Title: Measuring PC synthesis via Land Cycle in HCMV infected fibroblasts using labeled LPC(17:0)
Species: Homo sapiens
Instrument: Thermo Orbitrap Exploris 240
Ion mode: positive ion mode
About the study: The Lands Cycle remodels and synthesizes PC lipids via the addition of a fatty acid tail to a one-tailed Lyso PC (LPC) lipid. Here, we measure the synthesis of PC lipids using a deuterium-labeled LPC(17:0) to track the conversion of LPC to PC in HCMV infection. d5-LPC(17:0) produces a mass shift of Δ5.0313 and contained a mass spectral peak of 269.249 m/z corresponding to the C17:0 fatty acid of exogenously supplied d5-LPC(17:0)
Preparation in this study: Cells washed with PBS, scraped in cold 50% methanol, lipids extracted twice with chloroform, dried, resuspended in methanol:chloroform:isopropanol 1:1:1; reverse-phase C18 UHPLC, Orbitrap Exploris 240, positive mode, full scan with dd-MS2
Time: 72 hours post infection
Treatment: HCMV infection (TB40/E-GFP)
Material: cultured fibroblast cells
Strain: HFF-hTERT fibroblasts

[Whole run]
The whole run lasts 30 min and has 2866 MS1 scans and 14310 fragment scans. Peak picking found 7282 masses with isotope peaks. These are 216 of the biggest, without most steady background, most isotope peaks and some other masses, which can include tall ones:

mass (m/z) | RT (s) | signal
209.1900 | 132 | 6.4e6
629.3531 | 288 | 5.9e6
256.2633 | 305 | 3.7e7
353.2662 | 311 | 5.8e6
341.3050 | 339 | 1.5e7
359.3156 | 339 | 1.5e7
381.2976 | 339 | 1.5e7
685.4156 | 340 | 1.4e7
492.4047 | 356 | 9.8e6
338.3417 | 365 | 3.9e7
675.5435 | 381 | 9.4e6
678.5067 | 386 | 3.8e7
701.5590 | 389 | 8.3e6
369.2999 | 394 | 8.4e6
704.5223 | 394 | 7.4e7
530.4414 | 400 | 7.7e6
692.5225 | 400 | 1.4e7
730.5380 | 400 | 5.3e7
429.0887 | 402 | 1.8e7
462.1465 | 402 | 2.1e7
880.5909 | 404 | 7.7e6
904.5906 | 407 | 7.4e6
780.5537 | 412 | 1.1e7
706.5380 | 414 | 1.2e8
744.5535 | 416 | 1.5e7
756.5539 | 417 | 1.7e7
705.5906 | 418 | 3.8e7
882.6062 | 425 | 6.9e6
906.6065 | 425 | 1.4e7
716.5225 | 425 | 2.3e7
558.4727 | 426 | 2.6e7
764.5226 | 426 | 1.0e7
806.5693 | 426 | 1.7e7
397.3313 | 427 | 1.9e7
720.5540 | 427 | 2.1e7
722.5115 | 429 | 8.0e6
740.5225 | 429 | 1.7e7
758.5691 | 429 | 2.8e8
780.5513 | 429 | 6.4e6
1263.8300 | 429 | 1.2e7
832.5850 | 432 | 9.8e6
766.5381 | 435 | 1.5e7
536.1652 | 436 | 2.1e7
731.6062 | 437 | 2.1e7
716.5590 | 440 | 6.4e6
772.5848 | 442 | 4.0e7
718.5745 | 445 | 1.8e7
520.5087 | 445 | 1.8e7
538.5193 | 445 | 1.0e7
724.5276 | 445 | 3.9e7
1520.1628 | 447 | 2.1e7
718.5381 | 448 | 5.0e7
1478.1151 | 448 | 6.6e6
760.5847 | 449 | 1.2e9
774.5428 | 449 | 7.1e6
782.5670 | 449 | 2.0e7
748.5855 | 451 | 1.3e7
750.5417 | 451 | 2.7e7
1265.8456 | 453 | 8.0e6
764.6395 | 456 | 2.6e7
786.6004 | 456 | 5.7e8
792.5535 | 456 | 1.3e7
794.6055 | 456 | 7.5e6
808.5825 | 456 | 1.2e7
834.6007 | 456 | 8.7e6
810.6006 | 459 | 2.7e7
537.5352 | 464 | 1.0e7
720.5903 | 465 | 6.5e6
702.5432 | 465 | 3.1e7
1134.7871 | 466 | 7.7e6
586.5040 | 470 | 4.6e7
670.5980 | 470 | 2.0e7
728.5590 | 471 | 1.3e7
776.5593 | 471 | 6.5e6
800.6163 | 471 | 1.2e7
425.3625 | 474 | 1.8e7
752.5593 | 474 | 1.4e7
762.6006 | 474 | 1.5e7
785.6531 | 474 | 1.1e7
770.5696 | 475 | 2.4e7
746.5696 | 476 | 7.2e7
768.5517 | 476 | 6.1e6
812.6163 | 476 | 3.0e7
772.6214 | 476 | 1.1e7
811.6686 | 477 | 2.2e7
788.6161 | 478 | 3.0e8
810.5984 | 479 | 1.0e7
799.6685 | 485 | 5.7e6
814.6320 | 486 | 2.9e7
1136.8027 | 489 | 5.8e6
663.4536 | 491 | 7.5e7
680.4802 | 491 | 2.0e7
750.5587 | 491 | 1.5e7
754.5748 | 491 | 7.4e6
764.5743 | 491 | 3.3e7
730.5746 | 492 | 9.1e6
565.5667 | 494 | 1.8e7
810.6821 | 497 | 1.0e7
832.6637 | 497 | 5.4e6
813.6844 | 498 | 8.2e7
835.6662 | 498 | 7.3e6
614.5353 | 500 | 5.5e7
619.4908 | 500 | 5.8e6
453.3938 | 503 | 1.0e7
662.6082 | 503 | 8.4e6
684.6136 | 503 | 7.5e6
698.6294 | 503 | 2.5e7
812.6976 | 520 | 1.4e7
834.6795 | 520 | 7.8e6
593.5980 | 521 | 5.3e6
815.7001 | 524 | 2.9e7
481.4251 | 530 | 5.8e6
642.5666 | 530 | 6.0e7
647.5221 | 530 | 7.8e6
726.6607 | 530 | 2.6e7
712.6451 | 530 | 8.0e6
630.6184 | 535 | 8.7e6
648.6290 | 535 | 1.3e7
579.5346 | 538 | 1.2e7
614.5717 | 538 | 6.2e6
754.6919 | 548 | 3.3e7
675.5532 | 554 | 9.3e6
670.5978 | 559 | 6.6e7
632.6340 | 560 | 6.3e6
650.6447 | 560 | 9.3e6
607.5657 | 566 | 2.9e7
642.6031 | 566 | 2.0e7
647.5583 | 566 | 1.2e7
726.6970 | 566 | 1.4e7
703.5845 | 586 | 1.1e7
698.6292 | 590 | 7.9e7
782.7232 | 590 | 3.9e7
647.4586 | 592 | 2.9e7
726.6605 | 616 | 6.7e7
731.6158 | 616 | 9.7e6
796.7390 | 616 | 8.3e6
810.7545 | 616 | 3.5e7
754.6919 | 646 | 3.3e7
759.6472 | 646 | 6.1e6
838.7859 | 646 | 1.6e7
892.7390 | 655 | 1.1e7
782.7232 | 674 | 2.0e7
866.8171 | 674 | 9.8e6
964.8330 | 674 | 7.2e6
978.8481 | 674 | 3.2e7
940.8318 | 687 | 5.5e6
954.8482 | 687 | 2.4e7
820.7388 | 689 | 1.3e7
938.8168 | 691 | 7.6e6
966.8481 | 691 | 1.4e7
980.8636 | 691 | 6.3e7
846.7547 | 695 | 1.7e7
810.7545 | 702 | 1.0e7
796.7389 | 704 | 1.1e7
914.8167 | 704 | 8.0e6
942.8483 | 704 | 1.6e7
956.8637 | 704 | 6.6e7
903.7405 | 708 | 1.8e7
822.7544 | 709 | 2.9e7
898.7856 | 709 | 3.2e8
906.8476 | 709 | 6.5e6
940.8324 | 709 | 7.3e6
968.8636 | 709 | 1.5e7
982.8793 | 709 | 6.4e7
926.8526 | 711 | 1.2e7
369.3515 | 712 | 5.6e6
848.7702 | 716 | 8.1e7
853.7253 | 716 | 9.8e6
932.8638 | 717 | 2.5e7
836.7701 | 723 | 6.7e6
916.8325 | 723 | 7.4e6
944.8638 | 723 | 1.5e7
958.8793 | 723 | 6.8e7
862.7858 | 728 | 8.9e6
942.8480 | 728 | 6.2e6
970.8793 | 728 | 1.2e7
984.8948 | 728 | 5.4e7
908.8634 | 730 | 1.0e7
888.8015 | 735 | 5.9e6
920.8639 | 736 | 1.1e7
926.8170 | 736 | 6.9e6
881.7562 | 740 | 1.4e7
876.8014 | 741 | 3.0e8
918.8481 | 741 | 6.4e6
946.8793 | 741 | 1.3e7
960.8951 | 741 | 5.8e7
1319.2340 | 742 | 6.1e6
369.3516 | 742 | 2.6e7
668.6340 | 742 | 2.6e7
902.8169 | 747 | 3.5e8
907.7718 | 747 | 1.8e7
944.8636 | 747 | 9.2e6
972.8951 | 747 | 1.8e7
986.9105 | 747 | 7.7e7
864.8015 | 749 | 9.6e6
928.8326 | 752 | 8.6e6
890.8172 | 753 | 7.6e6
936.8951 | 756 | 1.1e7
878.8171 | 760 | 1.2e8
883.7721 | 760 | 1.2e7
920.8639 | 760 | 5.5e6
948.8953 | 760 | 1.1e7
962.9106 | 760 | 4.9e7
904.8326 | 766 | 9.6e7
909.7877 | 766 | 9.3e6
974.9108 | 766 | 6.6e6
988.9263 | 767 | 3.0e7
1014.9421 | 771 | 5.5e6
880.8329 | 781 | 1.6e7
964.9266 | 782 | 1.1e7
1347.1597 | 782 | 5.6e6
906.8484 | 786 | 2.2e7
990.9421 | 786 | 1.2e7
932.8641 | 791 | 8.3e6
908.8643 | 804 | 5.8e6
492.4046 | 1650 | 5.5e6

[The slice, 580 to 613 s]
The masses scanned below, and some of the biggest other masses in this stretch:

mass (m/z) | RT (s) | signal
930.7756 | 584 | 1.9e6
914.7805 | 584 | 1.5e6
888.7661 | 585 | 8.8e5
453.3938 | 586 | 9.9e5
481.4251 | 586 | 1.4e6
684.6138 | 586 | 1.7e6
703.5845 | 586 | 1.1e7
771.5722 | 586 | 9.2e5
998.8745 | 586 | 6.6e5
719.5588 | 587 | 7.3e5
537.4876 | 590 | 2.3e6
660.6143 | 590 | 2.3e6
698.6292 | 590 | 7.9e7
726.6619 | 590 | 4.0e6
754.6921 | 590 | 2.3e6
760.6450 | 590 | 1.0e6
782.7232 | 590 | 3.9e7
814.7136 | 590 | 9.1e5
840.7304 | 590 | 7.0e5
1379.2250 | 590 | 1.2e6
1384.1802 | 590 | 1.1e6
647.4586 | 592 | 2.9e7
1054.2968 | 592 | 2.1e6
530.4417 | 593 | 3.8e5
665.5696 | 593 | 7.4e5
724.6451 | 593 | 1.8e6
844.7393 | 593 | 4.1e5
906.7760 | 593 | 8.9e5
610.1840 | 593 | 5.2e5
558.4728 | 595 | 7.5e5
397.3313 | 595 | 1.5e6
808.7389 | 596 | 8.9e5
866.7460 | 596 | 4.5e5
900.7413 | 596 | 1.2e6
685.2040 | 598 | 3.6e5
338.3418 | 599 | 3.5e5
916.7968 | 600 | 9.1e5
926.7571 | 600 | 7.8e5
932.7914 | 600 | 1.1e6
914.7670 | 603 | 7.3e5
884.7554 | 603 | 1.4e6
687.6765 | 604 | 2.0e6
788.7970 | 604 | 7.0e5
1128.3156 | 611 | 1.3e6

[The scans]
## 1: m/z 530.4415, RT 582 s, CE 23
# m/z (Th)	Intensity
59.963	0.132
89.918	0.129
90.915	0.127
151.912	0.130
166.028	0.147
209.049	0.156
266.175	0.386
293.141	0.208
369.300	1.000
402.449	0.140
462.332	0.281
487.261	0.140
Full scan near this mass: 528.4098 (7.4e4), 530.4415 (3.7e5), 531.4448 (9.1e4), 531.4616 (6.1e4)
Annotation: Tentative composition C30H60NO6+.

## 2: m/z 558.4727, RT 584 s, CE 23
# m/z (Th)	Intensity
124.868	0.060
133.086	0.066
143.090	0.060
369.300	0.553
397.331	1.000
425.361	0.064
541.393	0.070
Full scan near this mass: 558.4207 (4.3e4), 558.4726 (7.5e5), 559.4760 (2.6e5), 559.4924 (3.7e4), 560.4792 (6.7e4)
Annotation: Tentative composition C32H64NO6+.
Peak formulas, by exact mass:
- m/z 425.361 C26H49O4+
- m/z 397.331 C24H45O4+
- m/z 369.300 C22H41O4+

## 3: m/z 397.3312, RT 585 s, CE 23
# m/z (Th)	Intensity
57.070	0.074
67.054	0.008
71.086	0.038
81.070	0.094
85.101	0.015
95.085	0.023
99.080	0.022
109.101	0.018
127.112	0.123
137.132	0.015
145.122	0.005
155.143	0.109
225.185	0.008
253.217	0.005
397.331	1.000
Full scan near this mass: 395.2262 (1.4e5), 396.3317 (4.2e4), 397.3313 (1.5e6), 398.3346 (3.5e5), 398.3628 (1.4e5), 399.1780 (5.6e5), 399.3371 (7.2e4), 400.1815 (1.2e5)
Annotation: The ion is C24H45O4+. Likely class: Fatty Acyls. Possibly formed in the source.
Peak formulas, by exact mass:
- m/z 397.331 C24H45O4+ (precursor)
- m/z 253.217 C16H29O2+
- m/z 225.185 C14H25O2+
- m/z 155.143 C10H19O+
- m/z 145.122 C8H17O2+
- m/z 137.132 C10H17+
- m/z 127.112 C8H15O+
- m/z 109.101 C8H13+
- m/z 99.080 C6H11O+
- m/z 95.085 C7H11+
- m/z 85.101 C6H13+
- m/z 81.070 C6H9+
- m/z 71.086 C5H11+
- m/z 67.054 C5H7+
- m/z 57.070 C4H9+

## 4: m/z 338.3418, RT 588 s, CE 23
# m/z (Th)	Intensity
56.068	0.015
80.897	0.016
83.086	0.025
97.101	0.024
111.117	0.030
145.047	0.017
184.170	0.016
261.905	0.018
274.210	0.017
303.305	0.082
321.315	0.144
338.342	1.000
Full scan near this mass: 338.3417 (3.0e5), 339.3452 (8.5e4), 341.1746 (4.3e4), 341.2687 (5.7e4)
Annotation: The ion is C22H44NO+.
Peak formulas, by exact mass:
- m/z 338.342 C22H44NO+ (precursor)
- m/z 321.315 C22H41O+ (NH3 lost)
- m/z 303.305 C22H39+ (H2O + NH3 lost)
- m/z 184.170 C11H22NO+
- m/z 111.117 C8H15+
- m/z 97.101 C7H13+
- m/z 83.086 C6H11+

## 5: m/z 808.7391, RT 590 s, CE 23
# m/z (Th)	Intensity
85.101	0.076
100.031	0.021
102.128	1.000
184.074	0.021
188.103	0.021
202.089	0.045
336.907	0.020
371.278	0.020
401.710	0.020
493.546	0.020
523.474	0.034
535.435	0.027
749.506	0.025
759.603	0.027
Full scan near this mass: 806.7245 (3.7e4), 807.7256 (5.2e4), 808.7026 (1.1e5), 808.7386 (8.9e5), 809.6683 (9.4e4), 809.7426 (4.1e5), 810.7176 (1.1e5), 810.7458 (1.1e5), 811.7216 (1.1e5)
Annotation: Tentative composition C50H98NO6+.
Peak formulas, by exact mass:
- m/z 102.128 C6H16N+
- m/z 85.101 C6H13+

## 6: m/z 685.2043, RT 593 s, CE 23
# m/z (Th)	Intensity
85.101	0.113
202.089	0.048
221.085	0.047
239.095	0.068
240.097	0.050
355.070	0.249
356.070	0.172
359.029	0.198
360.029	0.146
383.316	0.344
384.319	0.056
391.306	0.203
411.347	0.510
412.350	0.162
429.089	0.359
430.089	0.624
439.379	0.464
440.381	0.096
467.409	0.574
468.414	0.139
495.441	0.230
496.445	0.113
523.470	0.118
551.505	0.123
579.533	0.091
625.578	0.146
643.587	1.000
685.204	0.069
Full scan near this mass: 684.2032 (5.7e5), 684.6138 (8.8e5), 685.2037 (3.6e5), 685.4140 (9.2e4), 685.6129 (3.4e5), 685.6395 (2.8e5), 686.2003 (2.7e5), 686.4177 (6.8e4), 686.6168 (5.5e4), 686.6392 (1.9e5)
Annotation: Reads as siloxane background ion. This scan alone may not settle the call. The spectrum may be mixed.

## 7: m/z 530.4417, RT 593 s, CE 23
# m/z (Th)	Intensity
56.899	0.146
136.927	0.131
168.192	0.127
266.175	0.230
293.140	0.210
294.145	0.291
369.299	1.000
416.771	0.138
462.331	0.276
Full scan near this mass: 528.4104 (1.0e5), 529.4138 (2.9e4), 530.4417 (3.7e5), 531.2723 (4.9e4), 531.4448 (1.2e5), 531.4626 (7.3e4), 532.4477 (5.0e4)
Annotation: Tentative composition C30H60NO6+. Some main peaks are unassigned, so the spectrum may be mixed.

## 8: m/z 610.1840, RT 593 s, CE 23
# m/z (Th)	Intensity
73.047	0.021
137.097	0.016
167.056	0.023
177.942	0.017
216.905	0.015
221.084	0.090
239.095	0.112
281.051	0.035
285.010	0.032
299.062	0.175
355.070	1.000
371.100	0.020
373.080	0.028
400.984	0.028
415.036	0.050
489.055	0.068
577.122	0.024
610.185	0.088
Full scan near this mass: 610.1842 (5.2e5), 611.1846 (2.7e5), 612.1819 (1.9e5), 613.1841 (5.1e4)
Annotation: Reads as siloxane background ion.

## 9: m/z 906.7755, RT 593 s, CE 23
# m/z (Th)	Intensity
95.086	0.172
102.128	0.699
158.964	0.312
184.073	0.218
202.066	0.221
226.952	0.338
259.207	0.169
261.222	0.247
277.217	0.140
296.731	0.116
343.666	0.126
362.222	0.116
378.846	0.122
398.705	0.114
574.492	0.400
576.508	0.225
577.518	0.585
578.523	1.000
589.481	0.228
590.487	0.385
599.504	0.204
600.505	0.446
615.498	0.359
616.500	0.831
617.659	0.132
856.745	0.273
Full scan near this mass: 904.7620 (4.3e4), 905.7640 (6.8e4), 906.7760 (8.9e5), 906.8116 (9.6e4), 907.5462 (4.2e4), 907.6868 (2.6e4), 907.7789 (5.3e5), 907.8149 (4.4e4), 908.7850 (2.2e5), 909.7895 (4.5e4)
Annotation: Tentative composition C55H104NO8+.

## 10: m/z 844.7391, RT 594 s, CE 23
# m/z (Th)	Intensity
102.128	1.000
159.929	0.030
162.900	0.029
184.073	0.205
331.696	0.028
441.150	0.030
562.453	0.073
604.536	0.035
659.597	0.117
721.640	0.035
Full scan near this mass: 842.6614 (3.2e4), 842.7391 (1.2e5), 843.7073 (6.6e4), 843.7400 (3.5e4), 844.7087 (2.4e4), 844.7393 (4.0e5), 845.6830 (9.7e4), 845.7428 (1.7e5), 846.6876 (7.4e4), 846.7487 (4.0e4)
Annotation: Tentative composition C53H98NO6+.
Peak formulas, by exact mass:
- m/z 659.597 C43H79O4+

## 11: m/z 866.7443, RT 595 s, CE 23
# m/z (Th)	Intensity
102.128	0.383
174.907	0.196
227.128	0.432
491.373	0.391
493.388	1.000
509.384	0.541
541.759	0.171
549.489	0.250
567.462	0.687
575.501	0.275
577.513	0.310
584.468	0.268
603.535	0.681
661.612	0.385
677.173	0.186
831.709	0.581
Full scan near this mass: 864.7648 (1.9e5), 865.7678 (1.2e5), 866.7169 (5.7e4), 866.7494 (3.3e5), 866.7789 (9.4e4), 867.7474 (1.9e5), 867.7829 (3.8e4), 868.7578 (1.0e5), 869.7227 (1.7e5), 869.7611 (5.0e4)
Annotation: Tentative composition C52H100NO8+.
Peak formulas, by exact mass:
- m/z 831.709 C52H95O7+ (H2O + NH3 lost)
- m/z 661.612 C43H81O4+
- m/z 603.535 C39H71O4+
- m/z 567.462 C34H63O6+
- m/z 549.489 C35H65O4+
- m/z 509.384 C30H53O6+
- m/z 493.388 C30H53O5+
- m/z 227.128 C12H19O4+
- m/z 102.128 C6H16N+

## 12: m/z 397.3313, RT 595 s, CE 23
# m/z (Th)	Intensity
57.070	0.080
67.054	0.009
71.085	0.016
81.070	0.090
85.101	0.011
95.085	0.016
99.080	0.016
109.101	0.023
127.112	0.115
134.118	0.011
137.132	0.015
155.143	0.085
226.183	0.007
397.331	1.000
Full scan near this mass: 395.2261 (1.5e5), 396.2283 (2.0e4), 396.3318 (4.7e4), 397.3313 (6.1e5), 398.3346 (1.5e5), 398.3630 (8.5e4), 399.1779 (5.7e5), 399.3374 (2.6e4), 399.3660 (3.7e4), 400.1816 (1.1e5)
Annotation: The ion is C24H45O4+. Likely class: Fatty Acyls. Possibly formed in the source.
Peak formulas, by exact mass:
- m/z 397.331 C24H45O4+ (precursor)
- m/z 155.143 C10H19O+
- m/z 137.132 C10H17+
- m/z 127.112 C8H15O+
- m/z 109.101 C8H13+
- m/z 99.080 C6H11O+
- m/z 95.085 C7H11+
- m/z 85.101 C6H13+
- m/z 81.070 C6H9+
- m/z 71.085 C5H11+
- m/z 67.054 C5H7+
- m/z 57.070 C4H9+

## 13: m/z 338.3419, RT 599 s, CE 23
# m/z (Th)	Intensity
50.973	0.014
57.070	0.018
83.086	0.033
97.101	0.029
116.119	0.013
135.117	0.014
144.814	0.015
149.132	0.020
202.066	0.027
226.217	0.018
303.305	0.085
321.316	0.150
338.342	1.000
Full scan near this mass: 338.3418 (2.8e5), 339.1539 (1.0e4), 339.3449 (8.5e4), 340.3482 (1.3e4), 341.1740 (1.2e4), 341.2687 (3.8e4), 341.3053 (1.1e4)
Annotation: The ion is C22H44NO+.
Peak formulas, by exact mass:
- m/z 338.342 C22H44NO+ (precursor)
- m/z 321.316 C22H41O+ (NH3 lost)
- m/z 303.305 C22H39+ (H2O + NH3 lost)
- m/z 226.217 C14H28NO+
- m/z 149.132 C11H17+
- m/z 135.117 C10H15+
- m/z 97.101 C7H13+
- m/z 83.086 C6H11+
- m/z 57.070 C4H9+

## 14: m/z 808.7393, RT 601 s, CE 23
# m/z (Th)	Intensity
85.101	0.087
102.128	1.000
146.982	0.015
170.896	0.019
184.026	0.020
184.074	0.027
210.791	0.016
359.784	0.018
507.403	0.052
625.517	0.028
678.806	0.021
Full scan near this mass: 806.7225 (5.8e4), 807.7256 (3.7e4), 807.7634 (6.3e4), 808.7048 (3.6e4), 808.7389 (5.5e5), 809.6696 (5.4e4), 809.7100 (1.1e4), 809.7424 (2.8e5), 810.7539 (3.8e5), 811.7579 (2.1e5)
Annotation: Tentative composition C50H98NO6+.
Peak formulas, by exact mass:
- m/z 102.128 C6H16N+
- m/z 85.101 C6H13+

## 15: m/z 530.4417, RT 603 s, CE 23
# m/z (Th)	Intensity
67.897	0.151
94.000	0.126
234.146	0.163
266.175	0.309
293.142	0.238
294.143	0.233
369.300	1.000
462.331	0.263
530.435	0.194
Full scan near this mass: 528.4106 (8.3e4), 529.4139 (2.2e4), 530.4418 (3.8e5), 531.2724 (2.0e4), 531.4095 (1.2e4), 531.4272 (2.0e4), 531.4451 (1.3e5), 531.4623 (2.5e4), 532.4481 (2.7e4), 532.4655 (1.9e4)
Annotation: Tentative composition C30H60NO6+.
Peak formulas, by exact mass:
- m/z 369.300 C22H41O4+
- m/z 266.175 C15H24NO3+

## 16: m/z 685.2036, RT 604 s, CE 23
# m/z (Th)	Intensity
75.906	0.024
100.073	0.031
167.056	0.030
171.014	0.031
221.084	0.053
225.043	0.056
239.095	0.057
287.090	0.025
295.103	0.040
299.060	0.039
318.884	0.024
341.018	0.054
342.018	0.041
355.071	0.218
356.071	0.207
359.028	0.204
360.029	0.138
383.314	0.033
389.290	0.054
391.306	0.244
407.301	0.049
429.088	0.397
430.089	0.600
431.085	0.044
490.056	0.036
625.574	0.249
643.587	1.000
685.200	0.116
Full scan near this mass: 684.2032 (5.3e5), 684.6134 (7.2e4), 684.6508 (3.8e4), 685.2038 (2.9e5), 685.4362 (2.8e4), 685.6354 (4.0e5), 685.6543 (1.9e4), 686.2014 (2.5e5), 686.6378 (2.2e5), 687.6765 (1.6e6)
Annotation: Reads as siloxane background ion. This scan alone may not settle the call. The spectrum may be mixed.

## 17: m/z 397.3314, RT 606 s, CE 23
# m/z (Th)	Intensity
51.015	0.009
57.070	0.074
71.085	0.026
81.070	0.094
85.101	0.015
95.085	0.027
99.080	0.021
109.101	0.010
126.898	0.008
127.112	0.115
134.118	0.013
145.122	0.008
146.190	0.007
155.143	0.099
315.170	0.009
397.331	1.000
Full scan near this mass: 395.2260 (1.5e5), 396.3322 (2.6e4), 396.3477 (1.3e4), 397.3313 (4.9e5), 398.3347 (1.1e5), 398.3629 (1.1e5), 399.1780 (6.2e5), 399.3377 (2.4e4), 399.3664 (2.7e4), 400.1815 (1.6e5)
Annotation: The ion is C24H45O4+. Possibly formed in the source.
Peak formulas, by exact mass:
- m/z 397.331 C24H45O4+ (precursor)
- m/z 155.143 C10H19O+
- m/z 145.122 C8H17O2+
- m/z 127.112 C8H15O+
- m/z 109.101 C8H13+
- m/z 99.080 C6H11O+
- m/z 95.085 C7H11+
- m/z 85.101 C6H13+
- m/z 81.070 C6H9+
- m/z 71.085 C5H11+
- m/z 57.070 C4H9+

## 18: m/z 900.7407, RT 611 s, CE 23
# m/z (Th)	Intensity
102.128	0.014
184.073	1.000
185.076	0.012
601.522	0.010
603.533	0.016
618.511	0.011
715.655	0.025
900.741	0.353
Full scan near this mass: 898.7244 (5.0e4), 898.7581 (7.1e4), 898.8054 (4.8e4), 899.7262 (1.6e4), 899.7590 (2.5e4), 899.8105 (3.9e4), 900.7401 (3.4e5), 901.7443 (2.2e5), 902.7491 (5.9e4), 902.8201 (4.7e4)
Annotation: phosphatidylcholine; PC 44:1; C52H102NO8P; [M+H]+. Sum composition; the individual chains are not resolved.
Peak formulas, by exact mass:
- m/z 900.741 C52H103NO8P+ (precursor)
- m/z 184.073 C5H15NO4P+

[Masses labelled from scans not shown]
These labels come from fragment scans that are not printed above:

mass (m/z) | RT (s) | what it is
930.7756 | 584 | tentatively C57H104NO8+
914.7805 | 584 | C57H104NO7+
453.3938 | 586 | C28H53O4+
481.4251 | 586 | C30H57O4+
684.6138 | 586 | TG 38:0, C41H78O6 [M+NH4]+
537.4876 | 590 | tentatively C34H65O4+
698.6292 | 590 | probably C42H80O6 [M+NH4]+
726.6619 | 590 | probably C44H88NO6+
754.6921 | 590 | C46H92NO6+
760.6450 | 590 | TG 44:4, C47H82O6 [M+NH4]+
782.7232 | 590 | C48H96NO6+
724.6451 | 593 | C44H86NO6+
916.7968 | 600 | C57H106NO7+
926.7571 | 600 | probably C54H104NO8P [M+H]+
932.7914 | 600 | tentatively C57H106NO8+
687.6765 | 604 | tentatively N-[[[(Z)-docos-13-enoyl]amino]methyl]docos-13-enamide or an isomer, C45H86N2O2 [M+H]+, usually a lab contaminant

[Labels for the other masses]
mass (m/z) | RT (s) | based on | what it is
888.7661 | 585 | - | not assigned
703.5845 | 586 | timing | probably [M+Na]+ of the molecule that gives 698.6292 (C42H80O6)
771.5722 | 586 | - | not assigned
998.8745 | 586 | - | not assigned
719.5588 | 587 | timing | probably [M+K]+ of the molecule that gives 698.6292 (C42H80O6)
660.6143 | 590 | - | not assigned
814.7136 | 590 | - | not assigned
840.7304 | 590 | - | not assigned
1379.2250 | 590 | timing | probably [2M+NH4]+ of the molecule that gives 698.6292 (C42H80O6)
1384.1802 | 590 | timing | probably [2M+Na]+ of the molecule that gives 698.6292 (C42H80O6)
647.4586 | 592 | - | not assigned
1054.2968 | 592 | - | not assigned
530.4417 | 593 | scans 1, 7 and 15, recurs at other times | tentatively C30H60NO6+ (perhaps background, or a peak's tail)
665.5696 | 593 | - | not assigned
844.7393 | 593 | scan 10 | tentatively C53H98NO6+
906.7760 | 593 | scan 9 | tentatively C55H104NO8+
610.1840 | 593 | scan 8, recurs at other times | probably a siloxane background ion (perhaps background, or a peak's tail)
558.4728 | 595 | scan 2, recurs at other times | tentatively C32H64NO6+ (perhaps background, or a peak's tail)
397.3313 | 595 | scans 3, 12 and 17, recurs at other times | C24H45O4+ (perhaps background, or a peak's tail)
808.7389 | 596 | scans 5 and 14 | tentatively C50H98NO6+
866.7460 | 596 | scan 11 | tentatively C52H100NO8+
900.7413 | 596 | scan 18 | PC 44:1, C52H102NO8P [M+H]+
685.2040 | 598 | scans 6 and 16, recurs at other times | probably a siloxane background ion (perhaps background, or a peak's tail)
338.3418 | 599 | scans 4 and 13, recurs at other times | C22H44NO+ (perhaps background, or a peak's tail)
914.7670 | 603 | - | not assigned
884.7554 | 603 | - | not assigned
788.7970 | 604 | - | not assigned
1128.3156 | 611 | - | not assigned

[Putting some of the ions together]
- At 590 s, 5 masses probably come from one molecule, C42H80O6: 698.6292 [M+NH4]+, 703.5845 [M+Na]+, 719.5588 [M+K]+, 1384.1802 [2M+Na]+ and 1379.2250 [2M+NH4]+.